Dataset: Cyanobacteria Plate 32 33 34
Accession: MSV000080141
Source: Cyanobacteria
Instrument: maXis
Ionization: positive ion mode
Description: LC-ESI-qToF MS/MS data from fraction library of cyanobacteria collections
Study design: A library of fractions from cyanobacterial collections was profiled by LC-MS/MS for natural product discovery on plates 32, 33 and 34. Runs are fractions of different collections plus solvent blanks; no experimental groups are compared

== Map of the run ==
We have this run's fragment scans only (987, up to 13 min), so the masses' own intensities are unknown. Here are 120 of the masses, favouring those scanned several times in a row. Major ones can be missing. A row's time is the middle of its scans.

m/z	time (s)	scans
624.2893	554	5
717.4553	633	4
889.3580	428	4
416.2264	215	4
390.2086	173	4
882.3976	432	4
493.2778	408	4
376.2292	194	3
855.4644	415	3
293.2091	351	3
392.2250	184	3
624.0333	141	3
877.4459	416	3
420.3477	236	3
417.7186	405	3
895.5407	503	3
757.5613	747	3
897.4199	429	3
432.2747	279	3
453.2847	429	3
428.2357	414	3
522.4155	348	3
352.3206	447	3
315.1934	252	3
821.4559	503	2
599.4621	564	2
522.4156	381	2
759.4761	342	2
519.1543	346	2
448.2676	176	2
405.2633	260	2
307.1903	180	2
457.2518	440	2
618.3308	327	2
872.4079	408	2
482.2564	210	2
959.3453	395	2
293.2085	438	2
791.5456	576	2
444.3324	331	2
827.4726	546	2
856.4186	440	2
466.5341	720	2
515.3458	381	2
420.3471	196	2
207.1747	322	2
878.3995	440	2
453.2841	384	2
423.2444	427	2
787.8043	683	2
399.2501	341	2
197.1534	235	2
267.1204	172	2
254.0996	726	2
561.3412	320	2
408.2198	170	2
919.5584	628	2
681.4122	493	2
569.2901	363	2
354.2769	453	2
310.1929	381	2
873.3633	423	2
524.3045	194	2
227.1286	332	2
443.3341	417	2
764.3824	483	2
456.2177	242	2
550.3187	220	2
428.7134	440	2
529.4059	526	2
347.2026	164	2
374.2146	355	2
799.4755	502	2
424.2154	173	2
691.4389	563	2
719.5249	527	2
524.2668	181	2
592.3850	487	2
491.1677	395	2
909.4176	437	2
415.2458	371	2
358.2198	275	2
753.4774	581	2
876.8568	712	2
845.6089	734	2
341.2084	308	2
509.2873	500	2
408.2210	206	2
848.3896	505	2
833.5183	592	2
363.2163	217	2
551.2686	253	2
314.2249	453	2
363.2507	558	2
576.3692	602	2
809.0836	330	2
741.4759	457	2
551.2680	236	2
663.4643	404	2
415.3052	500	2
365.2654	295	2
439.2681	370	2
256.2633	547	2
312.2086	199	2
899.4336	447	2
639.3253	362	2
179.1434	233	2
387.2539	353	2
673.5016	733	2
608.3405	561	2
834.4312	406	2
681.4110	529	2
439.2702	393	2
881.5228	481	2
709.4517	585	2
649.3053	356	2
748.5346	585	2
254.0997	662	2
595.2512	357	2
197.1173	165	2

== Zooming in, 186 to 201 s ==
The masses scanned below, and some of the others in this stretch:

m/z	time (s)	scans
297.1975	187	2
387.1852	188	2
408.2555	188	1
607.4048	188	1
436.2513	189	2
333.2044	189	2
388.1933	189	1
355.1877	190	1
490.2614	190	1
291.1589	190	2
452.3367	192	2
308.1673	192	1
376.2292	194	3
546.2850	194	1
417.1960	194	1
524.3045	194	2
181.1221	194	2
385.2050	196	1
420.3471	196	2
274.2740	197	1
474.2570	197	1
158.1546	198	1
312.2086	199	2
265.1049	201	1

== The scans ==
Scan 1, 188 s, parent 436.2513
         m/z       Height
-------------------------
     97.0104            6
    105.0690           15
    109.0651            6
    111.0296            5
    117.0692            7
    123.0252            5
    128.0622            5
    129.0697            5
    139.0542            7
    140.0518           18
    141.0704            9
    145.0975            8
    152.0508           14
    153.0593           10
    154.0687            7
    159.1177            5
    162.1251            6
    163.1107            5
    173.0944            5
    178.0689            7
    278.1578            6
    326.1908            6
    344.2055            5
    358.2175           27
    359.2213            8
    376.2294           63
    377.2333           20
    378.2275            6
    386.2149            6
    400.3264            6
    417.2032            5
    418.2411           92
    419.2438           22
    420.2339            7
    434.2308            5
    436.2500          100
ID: Losses from the precursor: H2O to 418.2411, C2H4O2 to 376.2294. Fragments with one fitting formula: 159.1177 C12H15+, 141.0704 C11H9+, 129.0697 C10H9+, 117.0692 C9H9+, 109.0651 C7H9O+.

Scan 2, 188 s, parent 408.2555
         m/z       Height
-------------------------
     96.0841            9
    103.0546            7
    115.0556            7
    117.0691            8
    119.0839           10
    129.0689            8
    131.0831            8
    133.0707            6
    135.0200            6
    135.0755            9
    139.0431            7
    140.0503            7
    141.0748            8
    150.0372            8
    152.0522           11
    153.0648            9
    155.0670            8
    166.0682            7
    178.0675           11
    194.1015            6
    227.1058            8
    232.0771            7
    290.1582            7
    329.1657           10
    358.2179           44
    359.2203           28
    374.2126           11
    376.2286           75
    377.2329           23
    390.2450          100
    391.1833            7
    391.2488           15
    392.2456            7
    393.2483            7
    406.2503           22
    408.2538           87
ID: Losses from the precursor: H2O to 390.2450, CH4O to 376.2286. Fragments with one fitting formula: 117.0691 C9H9+, 103.0546 C8H7+.

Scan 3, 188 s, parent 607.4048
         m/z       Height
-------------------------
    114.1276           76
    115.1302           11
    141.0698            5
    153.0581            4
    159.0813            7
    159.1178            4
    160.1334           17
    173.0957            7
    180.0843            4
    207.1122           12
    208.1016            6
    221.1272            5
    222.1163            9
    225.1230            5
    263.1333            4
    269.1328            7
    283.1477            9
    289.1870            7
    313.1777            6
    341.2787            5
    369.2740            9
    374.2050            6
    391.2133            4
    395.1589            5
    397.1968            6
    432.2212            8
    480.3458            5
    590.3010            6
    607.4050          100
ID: Ion C32H55N4O7+, likely [M+H]+ of C32H54N4O7; structure open. A better scan would help confirm this.
Peaks: 114.1276: C7H16N+ | 141.0698: C11H9+ | 159.0813: C11H11O+ | 159.1178: C12H15+ | 160.1334: C8H18NO2+ | 173.0957: C12H13O+ | 207.1122: C11H15N2O2+ | 221.1272: C12H17N2O2+ | 222.1163: C15H14N2+• | 225.1230: C11H17N2O3+ | 263.1333: C9H19N4O5+ | 283.1477: C22H19+ | 289.1870: C12H25N4O4+ | 341.2787: C19H37N2O3+ | 369.2740: C20H37N2O4+ | 391.2133: C22H31O6+ | 397.1968: C19H29N2O7+ | 607.4050: precursor

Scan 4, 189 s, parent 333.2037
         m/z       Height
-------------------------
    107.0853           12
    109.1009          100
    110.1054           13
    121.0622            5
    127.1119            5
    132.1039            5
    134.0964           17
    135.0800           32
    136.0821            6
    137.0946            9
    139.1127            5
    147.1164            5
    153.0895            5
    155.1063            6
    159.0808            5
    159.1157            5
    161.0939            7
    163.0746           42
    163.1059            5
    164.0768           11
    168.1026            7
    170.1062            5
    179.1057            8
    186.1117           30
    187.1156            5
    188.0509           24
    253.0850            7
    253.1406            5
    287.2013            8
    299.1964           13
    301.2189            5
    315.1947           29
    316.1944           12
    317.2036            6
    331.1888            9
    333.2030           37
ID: Ion formula probably C20H29O4+. This ion alone may not settle the call.
Peaks: 107.0853: C8H11+ | 109.1009: C8H13+ | 127.1119: C8H15O+ | 135.0800: C9H11O+ | 139.1127: C9H15O+ | 147.1164: C11H15+ | 155.1063: C9H15O2+ | 159.0808: C11H11O+ | 159.1157: C12H15+ | 163.0746: C10H11O2+ | 179.1057: C11H15O2+ | 287.2013: C19H27O2+ | 315.1947: C20H27O3+ | 333.2030: precursor

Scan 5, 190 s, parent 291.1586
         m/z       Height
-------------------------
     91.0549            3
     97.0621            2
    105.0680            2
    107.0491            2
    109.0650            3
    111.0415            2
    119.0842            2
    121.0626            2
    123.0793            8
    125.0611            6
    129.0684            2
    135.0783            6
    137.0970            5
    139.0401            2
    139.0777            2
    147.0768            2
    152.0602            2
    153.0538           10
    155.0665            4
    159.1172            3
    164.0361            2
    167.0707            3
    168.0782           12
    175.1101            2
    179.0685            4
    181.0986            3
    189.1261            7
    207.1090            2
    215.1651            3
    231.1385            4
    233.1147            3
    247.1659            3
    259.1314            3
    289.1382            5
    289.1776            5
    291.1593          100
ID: Ion formula probably C17H23O4+.

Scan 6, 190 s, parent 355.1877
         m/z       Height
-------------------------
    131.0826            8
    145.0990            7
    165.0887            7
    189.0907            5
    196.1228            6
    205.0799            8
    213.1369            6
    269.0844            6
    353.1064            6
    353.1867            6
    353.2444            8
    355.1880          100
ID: Ion formula probably C20H28NaO4+.

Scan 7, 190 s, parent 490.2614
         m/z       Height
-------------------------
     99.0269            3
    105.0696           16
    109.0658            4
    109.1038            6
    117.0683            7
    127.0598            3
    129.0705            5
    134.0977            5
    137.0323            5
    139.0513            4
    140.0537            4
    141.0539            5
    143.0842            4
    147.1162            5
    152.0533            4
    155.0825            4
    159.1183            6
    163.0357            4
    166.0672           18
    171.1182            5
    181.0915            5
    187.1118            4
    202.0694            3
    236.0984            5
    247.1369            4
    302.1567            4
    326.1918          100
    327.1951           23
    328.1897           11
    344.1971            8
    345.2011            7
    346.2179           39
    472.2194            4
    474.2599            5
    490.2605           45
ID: Fragments with one fitting formula: 129.0705 C10H9+, 105.0696 C8H9+.

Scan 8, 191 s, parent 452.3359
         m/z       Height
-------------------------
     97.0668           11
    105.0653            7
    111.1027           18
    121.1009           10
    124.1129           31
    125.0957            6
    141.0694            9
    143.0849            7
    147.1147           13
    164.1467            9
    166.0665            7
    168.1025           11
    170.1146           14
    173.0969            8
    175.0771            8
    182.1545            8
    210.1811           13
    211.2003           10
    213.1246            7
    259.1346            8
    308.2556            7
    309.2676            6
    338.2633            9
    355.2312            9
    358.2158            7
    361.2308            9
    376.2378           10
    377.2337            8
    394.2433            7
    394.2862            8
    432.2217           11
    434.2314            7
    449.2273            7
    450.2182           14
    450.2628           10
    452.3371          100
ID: Ion formula probably C26H46NO5+. A better scan would help confirm this.

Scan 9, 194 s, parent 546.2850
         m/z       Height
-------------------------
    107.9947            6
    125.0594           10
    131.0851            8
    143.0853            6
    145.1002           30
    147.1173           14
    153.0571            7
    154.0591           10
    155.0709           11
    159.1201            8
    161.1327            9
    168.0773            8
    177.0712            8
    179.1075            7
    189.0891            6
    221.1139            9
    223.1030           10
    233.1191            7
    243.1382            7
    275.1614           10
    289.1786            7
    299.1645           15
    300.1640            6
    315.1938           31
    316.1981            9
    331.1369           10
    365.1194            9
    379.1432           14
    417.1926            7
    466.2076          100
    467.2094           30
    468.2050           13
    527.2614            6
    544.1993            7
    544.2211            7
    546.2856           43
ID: Fragments with one fitting formula: 161.1327 C12H17+, 155.0709 C8H11O3+, 147.1173 C11H15+, 143.0853 C11H11+, 131.0851 C10H11+.

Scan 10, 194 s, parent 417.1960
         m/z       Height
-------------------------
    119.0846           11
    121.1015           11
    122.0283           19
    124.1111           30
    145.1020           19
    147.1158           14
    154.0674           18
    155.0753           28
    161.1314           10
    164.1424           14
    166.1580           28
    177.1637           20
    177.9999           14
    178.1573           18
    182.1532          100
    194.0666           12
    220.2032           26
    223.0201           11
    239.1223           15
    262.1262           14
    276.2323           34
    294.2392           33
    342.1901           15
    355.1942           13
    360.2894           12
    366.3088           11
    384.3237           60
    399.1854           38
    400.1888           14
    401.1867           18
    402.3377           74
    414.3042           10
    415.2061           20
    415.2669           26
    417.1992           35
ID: Losses from the precursor: H2O to 399.1854. Fragments with one fitting formula: 145.1020 C11H13+, 121.1015 C9H13+.

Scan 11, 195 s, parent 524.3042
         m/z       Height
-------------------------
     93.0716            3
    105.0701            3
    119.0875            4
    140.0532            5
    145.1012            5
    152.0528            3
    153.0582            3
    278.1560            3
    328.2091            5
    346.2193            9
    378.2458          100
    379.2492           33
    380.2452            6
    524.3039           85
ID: Ion formula probably C28H46NO6S+.
Peaks: 140.0532: C7H10NS+ | 145.1012: C11H13+ | 328.2091: C21H30NS+ | 346.2193: C21H32NOS+ | 378.2458: C22H36NO2S+ | 524.3039: precursor

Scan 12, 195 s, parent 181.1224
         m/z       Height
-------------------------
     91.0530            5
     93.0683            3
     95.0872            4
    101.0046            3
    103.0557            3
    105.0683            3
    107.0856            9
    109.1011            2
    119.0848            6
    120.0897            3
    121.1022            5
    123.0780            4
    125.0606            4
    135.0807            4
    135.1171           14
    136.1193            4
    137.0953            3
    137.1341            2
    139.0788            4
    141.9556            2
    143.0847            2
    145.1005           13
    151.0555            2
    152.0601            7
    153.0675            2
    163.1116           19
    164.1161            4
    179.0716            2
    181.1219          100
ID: [M+H]+ of C11H16O2; best candidate, uncertain: Dihydroactinidiolide, CC1(C)CCCC2(C)OC(=O)C=C12. A better scan would help confirm this.
Candidates for C11H16O2 [M+H]+, with the chance of each: Dihydroactinidiolide, CC1(C)CCCC2(C)OC(=O)C=C12 69% | 3,6,6-trimethyl-4,5,7,7a-tetrahydro-1-benzofuran-2-one, CC1=C2CCC(C)(C)CC2OC1=O 6% | 3,4-dimethyl-1-oxaspiro[4.5]dec-3-en-2-one, CC1=C(C)C2(CCCCC2)OC1=O 4% | not listed 21%
Peaks: 107.0856: C8H11+ | 109.1011: C8H13+ | 119.0848: C9H11+ | 125.0606: C7H9O2+ | 135.0807: C9H11O+ | 135.1171: C10H15+ | 137.0953: C9H13O+ | 145.1005: C11H13+ | 163.1116: C11H15O+ | 181.1219: precursor

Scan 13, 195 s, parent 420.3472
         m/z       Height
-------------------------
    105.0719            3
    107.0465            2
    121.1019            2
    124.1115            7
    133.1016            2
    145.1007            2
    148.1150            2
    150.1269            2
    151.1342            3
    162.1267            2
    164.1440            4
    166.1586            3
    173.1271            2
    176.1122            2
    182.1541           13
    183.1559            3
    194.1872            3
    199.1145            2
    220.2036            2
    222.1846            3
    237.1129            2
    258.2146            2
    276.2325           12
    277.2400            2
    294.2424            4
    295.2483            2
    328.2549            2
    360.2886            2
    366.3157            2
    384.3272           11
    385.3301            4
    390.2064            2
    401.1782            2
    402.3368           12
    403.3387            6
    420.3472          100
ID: Ion C26H46NO3+, likely [M+H]+ of C26H45NO3; structure open.
Peaks: 121.1019: C9H13+ | 124.1115: C8H14N+ | 133.1016: C10H13+ | 145.1007: C11H13+ | 150.1269: C10H16N+ | 162.1267: C11H16N+ | 164.1440: C11H18N+ | 166.1586: C11H20N+ | 182.1541: C11H20NO+ | 222.1846: C14H24NO+ | 276.2325: C18H30NO+ | 277.2400: C18H31NO+• | 294.2424: C18H32NO2+ | 360.2886: C23H38NO2+ | 366.3157: C26H40N+ | 384.3272: C26H42NO+ | 402.3368: C26H44NO2+ | 420.3472: precursor

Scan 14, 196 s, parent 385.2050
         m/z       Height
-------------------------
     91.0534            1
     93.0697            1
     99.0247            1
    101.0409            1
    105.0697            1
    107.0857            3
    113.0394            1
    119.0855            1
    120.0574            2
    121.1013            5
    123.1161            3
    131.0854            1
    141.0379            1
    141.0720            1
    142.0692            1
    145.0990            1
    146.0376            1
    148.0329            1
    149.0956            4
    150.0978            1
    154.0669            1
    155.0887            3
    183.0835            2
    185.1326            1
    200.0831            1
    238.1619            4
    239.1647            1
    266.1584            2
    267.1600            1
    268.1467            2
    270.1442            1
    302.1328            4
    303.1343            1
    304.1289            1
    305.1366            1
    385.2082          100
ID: Fragments with one fitting formula: 131.0854 C10H11+, 123.1161 C9H15+, 121.1013 C9H13+, 119.0855 C9H11+, 113.0394 C9H5+, 107.0857 C8H11+, 105.0697 C8H9+, 93.0697 C7H9+.

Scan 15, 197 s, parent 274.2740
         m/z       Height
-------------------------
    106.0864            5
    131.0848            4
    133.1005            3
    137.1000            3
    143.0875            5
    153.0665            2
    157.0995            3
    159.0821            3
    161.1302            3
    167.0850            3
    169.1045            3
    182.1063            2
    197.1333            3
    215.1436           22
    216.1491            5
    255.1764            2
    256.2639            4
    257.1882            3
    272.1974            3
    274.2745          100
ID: Ion formula probably C16H36NO2+.

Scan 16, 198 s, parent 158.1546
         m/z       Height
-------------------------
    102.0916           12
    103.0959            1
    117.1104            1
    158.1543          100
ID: Ion C9H20NO+, likely [M+H]+ of C9H19NO; structure open.
Peaks: 102.0916: C5H12NO+ | 158.1543: precursor

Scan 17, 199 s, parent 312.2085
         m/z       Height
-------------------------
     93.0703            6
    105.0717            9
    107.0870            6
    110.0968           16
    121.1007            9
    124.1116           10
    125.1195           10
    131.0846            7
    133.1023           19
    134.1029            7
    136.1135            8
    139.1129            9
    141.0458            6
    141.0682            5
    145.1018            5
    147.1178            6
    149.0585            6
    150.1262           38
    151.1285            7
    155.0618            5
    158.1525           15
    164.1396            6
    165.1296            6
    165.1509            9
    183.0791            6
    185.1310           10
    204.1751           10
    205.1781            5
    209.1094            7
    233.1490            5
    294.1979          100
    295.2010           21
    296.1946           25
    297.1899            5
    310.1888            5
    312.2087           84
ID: Losses from the precursor: H2O to 294.1979. Fragments with one fitting formula: 147.1178 C11H15+, 145.1018 C11H13+, 124.1116 C8H14N+, 121.1007 C9H13+, 110.0968 C7H12N+, 93.0703 C7H9+.

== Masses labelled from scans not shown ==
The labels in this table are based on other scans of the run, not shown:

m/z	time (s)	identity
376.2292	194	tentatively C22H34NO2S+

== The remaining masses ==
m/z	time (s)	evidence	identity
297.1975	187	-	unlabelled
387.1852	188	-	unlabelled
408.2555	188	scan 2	unlabelled
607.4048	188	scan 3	probably C32H54N4O7 [M+H]+
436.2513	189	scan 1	unlabelled
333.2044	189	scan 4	tentatively C20H29O4+
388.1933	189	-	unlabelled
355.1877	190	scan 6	tentatively C20H28NaO4+
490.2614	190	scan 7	unlabelled
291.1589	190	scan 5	tentatively C17H23O4+
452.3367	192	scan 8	tentatively C26H46NO5+
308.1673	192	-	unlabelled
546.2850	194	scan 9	unlabelled
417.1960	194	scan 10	unlabelled
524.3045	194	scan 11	tentatively C28H46NO6S+
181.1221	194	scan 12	tentatively Dihydroactinidiolide, C11H16O2 [M+H]+
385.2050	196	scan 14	unlabelled
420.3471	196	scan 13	probably C26H45NO3 [M+H]+
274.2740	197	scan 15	tentatively C16H36NO2+
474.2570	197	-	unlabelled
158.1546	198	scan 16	probably C9H19NO [M+H]+
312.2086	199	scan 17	unlabelled
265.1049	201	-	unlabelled